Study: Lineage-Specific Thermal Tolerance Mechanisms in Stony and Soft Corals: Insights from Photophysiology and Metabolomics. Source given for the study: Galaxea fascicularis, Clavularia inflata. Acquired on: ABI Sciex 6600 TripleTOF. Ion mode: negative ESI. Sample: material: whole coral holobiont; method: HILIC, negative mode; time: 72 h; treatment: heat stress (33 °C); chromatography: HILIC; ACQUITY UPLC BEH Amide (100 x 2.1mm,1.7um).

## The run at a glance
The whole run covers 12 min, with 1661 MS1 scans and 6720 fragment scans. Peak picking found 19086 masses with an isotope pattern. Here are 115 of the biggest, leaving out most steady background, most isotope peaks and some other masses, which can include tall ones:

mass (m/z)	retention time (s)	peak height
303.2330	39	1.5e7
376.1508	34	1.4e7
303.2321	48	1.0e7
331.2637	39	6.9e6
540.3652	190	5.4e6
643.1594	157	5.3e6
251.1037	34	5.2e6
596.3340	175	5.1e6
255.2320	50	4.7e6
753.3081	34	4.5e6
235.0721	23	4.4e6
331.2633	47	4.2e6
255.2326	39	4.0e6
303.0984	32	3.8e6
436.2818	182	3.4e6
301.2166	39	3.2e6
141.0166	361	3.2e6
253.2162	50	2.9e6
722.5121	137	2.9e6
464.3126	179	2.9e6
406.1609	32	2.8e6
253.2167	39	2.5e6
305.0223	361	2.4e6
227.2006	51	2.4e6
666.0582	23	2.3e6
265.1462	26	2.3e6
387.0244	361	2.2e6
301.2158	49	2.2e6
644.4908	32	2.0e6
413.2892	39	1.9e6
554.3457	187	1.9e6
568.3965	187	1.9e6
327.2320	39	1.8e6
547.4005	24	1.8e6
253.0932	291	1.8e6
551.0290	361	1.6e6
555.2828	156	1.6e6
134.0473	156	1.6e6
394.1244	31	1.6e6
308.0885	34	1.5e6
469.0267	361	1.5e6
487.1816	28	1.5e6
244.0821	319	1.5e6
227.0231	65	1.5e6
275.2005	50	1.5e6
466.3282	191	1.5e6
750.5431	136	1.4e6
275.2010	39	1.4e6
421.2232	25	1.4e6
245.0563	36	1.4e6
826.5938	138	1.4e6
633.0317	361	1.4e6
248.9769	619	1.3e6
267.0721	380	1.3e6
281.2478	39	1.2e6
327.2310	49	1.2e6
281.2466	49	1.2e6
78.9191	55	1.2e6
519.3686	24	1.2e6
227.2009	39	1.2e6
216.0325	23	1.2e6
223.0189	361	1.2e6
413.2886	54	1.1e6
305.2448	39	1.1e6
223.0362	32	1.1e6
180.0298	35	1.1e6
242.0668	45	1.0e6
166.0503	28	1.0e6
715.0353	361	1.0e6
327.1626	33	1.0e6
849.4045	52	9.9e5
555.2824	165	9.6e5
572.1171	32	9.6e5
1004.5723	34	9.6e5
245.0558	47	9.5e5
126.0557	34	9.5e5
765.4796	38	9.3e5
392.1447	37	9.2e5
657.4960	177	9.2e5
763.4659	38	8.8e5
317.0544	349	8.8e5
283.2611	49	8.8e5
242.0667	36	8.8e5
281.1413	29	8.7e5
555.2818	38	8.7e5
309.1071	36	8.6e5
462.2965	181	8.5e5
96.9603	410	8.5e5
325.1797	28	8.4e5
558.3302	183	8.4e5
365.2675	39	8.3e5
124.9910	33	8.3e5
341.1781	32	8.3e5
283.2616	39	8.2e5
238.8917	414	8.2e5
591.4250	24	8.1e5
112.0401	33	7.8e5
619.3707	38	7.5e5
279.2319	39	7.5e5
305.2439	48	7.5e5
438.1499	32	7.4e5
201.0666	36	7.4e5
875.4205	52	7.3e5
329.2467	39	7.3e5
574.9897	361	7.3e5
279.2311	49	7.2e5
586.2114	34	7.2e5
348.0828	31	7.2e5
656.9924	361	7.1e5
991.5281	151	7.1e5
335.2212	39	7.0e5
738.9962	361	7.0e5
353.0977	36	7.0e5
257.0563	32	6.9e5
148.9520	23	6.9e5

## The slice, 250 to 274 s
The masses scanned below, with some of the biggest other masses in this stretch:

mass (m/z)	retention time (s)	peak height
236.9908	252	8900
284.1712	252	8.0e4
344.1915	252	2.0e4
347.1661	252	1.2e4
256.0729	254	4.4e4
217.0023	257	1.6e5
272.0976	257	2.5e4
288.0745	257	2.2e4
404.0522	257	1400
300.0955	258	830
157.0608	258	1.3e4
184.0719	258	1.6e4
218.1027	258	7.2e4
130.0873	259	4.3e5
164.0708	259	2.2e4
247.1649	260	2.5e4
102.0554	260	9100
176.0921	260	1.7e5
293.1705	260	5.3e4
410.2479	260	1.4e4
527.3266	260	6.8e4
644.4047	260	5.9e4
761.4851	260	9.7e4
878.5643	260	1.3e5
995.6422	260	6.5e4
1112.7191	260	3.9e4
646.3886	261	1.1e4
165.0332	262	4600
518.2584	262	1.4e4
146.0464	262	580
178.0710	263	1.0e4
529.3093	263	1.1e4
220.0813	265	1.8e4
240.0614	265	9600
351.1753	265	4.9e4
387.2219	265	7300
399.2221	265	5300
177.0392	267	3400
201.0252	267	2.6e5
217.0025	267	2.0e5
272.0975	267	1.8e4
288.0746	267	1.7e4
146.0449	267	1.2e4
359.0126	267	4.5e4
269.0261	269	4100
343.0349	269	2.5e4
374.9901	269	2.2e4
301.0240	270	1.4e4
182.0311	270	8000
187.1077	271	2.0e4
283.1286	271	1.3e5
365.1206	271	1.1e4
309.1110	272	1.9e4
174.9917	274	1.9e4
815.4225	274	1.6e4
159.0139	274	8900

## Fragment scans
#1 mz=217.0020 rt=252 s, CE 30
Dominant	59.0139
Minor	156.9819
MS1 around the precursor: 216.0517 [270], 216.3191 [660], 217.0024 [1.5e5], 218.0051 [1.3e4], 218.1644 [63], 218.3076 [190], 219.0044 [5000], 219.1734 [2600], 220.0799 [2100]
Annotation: Ion formula probably C7H6ClN2O4-.
Peak assignments: 59.0139: C2H3O2- | 156.9819: C5H2ClN2O2-

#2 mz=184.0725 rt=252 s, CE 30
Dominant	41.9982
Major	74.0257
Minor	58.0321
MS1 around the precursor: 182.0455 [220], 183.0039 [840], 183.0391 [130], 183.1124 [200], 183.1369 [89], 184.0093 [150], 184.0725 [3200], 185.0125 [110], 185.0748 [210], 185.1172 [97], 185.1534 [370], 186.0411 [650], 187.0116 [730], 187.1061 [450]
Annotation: Ion formula probably C7H10N3O3-. Likely class: Carboxylic acids and derivatives.
Peak assignments: 41.9982: CNO- | 74.0257: C2H4NO2-
Structure candidates for C7H11N3O3 [M-H]-, most likely first: N#CCCC(N)C(=O)NCC(=O)O (in silico): 0.10 | NC1=NC(C(=O)NCC(=O)O)CC1 (in silico): 0.03 | none of these: 0.87

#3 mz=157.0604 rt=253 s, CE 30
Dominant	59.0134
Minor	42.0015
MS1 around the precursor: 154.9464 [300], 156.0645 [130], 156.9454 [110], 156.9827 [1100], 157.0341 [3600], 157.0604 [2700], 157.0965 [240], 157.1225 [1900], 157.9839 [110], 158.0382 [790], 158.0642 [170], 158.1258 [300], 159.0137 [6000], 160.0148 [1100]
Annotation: C6H9N2O3-; most likely C6H10N2O3 as [M-H]-. No structure assigned. The spectrum may be mixed.
Peak assignments: 59.0134: C2H3O2-

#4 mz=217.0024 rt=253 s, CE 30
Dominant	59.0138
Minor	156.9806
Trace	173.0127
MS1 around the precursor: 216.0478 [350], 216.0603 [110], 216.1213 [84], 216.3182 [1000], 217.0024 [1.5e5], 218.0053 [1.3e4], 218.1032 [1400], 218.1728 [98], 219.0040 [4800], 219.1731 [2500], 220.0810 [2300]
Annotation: Ion formula probably C7H6ClN2O4-.
Peak assignments: 59.0138: C2H3O2- | 156.9806: C5H2ClN2O2-

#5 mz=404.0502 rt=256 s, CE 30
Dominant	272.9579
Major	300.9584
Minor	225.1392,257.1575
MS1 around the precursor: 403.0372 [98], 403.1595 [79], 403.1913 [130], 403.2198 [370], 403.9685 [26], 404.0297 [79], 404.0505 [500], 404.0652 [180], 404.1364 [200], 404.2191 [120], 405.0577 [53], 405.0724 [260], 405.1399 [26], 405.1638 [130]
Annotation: Ion formula probably C19H19BrNO4-. The spectrum may be mixed.
Peak assignments: 272.9579: C13H6BrO2-

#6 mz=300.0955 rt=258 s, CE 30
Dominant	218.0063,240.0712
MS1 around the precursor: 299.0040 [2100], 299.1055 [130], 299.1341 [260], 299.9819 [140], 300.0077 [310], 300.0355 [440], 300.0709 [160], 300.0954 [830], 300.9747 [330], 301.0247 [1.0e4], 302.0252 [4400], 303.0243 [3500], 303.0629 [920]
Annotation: Ion formula probably C10H14N5O6-. Another ion of the same compound would help confirm this. The spectrum may be mixed.
Peak assignments: 240.0712: C8H10N5O4-

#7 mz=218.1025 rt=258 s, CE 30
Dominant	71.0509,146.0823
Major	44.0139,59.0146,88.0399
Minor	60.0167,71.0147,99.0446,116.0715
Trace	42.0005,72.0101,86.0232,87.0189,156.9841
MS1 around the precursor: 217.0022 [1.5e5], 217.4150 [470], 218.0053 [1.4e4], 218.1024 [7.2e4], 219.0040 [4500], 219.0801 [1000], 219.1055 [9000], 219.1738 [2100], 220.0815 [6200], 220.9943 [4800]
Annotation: Likely pantothenic acid, CC(C)(CO)C(O)C(=O)NCCC(=O)O (C9H17NO5, [M-H]-).
Peak assignments: 44.0139: CH2NO- | 59.0146: C2H3O2- acetate or sugar cross-ring ion | 71.0147: C3H3O2- | 71.0509: C4H7O- from *C(C)(C)CO | 72.0101: C2H2NO2- | 88.0399: C3H6NO2- | 99.0446: C5H7O2- | 116.0715: C5H10NO2- | 146.0823: C6H12NO3- from *NC(=O)C(O)C(C)(C)CO
Structure candidates for C9H17NO5 [M-H]-, most likely first: pantothenic acid, CC(C)(CO)C(O)C(=O)NCCC(=O)O: 0.75 | CC(C)(CO)C(O)C(=O)OCCC(N)=O: 0.04 | none of these: 0.21

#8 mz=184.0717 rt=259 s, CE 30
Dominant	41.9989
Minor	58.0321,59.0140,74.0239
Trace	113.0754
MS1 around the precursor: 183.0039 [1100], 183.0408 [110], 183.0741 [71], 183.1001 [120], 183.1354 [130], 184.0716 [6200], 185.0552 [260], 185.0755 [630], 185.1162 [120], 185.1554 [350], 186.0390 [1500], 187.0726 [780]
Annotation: Ion formula probably C7H10N3O3-. Likely class: Carboxylic acids and derivatives.
Peak assignments: 41.9989: CNO- | 59.0140: C2H3O2- | 74.0239: C2H4NO2-
Structure candidates for C7H11N3O3 [M-H]-, most likely first: N#CCCC(N)C(=O)NCC(=O)O (in silico): 0.10 | NC1=NC(C(=O)NCC(=O)O)CC1 (in silico): 0.03 | none of these: 0.87

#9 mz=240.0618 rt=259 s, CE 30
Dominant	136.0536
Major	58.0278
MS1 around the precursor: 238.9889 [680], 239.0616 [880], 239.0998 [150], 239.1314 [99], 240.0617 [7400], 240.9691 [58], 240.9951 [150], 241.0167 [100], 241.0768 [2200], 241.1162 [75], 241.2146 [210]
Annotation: Ion formula probably C9H10N3O5-. Another ion of the same compound would help confirm this.

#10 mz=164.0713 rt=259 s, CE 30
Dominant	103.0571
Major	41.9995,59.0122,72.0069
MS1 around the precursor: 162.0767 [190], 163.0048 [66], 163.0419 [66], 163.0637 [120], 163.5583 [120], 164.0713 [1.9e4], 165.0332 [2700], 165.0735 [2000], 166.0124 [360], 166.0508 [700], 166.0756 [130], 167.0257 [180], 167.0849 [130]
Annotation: Likely Phenylalanine, NC(Cc1ccccc1)C(=O)O (C9H11NO2, [M-H]-). Likely class: Carboxylic acids and derivatives. A better scan would help confirm this.
Peak assignments: 41.9995: CNO- | 59.0122: C2H3O2- acetate or sugar cross-ring ion | 103.0571: C8H7-
Structure candidates for C9H11NO2 [M-H]-, most likely first: Phenylalanine, NC(Cc1ccccc1)C(=O)O: 0.80 | 2-amino-2-cyclohepta-2,4,6-trien-1-ylacetic acid, NC(C(=O)O)C1C=CC=CC=C1: 0.04 | none of these: 0.16

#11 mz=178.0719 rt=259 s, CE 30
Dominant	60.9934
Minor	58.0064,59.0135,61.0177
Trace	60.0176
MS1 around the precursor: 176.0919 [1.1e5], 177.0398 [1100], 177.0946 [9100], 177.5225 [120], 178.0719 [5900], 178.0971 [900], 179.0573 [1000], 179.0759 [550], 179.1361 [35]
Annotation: Ion formula C6H12NO5-; adduct and structure open.
Peak assignments: 59.0135: C2H3O2- | 60.9934: CHO3-

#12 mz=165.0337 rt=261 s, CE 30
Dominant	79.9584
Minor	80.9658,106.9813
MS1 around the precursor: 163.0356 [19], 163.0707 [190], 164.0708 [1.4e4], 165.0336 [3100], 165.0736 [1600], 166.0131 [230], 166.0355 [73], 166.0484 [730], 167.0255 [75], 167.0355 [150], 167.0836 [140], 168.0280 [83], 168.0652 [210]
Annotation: Likely inorganic or metal-containing ion.

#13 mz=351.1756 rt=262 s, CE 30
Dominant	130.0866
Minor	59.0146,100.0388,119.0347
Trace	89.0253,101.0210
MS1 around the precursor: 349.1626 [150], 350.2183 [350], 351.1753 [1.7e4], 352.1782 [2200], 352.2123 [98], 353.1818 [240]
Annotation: Ion formula probably C14H27N2O8-.
Peak assignments: 59.0146: C2H3O2- | 100.0388: C4H6NO2- | 119.0347: C4H7O4- | 130.0866: C6H12NO2-

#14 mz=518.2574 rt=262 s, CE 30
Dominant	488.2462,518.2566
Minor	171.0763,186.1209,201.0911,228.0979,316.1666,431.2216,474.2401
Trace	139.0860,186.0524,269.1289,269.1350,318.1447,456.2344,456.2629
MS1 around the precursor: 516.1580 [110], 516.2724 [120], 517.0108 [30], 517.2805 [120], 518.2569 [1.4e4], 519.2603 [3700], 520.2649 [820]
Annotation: C25H36N5O7-; most likely C25H37N5O7 as [M-H]-. No structure assigned. Likely class: Polypeptides.
Peak assignments: 201.0911: C13H13O2- | 228.0979: C9H14N3O4- | 316.1666: C17H22N3O3- | 431.2216: C23H31N2O6- | 474.2401: C23H32N5O6- | 488.2462: C24H34N5O6- | 518.2566: C25H36N5O7- (precursor)

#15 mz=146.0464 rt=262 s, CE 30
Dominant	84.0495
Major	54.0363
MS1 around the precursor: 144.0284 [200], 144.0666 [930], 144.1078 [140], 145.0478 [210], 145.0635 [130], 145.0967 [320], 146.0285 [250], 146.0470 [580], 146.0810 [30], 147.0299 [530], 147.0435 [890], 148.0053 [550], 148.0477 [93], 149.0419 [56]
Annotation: Ion formula C5H8NO4-; adduct and structure open. A better scan would help confirm this. Some main peaks are unassigned, so the spectrum may be mixed.

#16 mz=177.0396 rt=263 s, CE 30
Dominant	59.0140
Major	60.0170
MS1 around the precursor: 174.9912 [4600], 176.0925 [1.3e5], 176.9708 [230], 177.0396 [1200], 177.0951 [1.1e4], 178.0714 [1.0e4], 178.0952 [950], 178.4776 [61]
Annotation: Ion formula probably C6H9O6-. The spectrum may be mixed.
Peak assignments: 59.0140: C2H3O2-

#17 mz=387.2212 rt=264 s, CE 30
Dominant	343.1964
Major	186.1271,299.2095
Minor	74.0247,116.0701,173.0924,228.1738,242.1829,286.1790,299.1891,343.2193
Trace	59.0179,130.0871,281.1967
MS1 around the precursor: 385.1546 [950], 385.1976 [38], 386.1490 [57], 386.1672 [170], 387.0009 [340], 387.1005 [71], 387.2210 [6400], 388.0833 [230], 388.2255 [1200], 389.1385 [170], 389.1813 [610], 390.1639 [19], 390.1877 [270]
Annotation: C17H31N4O6-; most likely C17H32N4O6 as [M-H]-. No structure assigned.
Peak assignments: 74.0247: C2H4NO2- | 130.0871: C6H12NO2- | 173.0924: C7H13N2O3- | 186.1271: C13H16N- | 286.1790: C13H24N3O4- | 299.2095: C14H27N4O3- | 343.1964: C15H27N4O5-

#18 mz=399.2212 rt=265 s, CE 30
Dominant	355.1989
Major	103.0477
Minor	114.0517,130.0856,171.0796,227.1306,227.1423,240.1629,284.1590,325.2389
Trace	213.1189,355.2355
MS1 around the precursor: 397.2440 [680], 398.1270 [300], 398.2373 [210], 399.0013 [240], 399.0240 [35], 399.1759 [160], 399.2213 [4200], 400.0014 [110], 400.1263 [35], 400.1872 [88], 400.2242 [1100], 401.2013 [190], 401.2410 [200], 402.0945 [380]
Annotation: C18H31N4O6-; most likely C18H32N4O6 as [M-H]-. No structure assigned. Likely class: Polypeptides.
Peak assignments: 227.1306: C12H19O4- | 284.1590: C13H22N3O4- | 355.1989: C16H27N4O5- | 355.2355: C17H31N4O4-

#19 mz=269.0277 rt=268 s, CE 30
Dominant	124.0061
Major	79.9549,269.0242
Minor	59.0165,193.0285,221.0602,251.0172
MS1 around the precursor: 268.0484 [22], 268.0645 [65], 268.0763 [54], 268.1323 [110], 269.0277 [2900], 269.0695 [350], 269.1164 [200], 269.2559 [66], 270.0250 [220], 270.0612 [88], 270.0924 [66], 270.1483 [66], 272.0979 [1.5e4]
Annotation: Ion formula probably C7H13N2O5S2-.
Peak assignments: 124.0061: C2H6NO3S- | 193.0285: C5H9N2O4S- | 221.0602: C7H13N2O4S- | 251.0172: C7H11N2O4S2- | 269.0242: C7H13N2O5S2- (precursor)
Structure candidates for C7H14N2O5S2 [M-H]-, most likely first: O=C(NCCS(=O)(=O)O)C1CS(=O)CCN1 (in silico): 0.12 | none of these: 0.88

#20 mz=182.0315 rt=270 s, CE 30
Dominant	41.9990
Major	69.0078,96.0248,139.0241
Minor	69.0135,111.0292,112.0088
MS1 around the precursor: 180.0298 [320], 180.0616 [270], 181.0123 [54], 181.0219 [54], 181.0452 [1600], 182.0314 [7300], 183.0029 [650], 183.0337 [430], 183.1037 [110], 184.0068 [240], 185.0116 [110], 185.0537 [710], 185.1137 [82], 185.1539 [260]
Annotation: Ion formula C5H4N5O3-; adduct and structure open.
Peak assignments: 41.9990: CNO- | 69.0078: C2HN2O-

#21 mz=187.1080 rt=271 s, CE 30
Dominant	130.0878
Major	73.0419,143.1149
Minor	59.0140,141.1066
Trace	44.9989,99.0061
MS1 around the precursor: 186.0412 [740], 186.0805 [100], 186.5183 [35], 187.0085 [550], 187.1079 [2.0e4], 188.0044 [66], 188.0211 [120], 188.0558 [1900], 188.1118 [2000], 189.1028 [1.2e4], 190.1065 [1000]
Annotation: C8H15N2O3-; most likely C8H16N2O3 as [M-H]-. No structure assigned.
Peak assignments: 44.9989: CHO2- | 59.0140: C2H3O2- | 73.0419: C2H5N2O- | 130.0878: C6H12NO2-
Structure candidates for C8H16N2O3 [M-H]-, most likely first: Gly-Leu, CC(C)CC(NC(=O)CN)C(=O)O: 0.15 | Gly-Ile, CCC(C)C(NC(=O)CN)C(=O)O: 0.05 | none of these: 0.80

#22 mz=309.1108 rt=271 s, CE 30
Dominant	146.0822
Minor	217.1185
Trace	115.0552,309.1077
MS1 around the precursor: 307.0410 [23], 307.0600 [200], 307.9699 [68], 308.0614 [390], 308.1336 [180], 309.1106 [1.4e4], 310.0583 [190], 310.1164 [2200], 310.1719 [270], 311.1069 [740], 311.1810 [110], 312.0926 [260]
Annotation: C11H21N2O6S-; most likely C11H22N2O6S as [M-H]-. No structure assigned. Likely class: Carboxylic acids and derivatives.
Peak assignments: 146.0822: C6H12NO3- | 217.1185: C9H17N2O4-
Structure candidates for C11H22N2O6S [M-H]-, most likely first: CC(C)(CO)C(O)C(=O)NCCC(=O)NCCS(=O)O (in silico): 0.23 | none of these: 0.77

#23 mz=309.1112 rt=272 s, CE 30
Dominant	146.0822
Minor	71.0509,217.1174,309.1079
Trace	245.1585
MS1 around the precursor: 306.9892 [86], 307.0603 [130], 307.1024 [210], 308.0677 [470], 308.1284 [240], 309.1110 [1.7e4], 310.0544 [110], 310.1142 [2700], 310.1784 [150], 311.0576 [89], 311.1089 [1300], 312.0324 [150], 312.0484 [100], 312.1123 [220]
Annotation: C11H21N2O6S-; most likely C11H22N2O6S as [M-H]-. No structure assigned. Likely class: Carboxylic acids and derivatives.
Peak assignments: 71.0509: C4H7O- | 146.0822: C6H12NO3- | 217.1174: C9H17N2O4-
Structure candidates for C11H22N2O6S [M-H]-, most likely first: CC(C)(CO)C(O)C(=O)NCCC(=O)NCCS(=O)O (in silico): 0.23 | none of these: 0.77

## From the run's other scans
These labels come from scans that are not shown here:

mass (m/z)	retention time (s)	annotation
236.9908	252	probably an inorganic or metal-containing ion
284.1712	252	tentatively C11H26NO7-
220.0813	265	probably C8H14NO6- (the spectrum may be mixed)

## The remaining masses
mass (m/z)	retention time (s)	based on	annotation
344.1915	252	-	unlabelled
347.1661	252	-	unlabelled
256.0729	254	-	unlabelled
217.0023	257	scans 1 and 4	tentatively C7H6ClN2O4-
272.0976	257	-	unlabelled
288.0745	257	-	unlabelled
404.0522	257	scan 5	tentatively C19H19BrNO4- (the spectrum may be mixed)
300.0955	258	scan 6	tentatively C10H14N5O6- (the spectrum may be mixed)
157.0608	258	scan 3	probably C6H10N2O3 [M-H]- (the spectrum may be mixed)
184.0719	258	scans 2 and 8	tentatively C7H10N3O3-
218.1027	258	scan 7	likely pantothenic acid, C9H17NO5 [M-H]-
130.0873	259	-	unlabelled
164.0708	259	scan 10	likely Phenylalanine, C9H11NO2 [M-H]-
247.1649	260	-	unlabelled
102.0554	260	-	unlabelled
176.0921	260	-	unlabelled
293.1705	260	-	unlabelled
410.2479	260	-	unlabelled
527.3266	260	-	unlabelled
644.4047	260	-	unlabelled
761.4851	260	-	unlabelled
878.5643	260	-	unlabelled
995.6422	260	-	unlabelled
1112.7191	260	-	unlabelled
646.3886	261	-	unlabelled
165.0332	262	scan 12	probably an inorganic or metal-containing ion
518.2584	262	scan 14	probably C25H37N5O7 [M-H]-
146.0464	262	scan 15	probably C5H8NO4- (the spectrum may be mixed)
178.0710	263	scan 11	C6H12NO5-
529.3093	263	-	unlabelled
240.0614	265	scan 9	tentatively C9H10N3O5-
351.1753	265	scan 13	tentatively C14H27N2O8-
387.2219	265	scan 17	probably C17H32N4O6 [M-H]-
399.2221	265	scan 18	probably C18H32N4O6 [M-H]-
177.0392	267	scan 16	tentatively C6H9O6- (the spectrum may be mixed)
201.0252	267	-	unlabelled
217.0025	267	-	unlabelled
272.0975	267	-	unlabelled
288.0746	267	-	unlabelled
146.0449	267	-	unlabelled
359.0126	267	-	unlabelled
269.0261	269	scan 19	tentatively C7H13N2O5S2-
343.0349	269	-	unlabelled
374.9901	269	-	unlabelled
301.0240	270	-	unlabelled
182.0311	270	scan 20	C5H4N5O3-
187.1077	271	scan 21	probably C8H16N2O3 [M-H]-
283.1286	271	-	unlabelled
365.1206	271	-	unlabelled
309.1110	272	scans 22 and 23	probably C11H22N2O6S [M-H]-
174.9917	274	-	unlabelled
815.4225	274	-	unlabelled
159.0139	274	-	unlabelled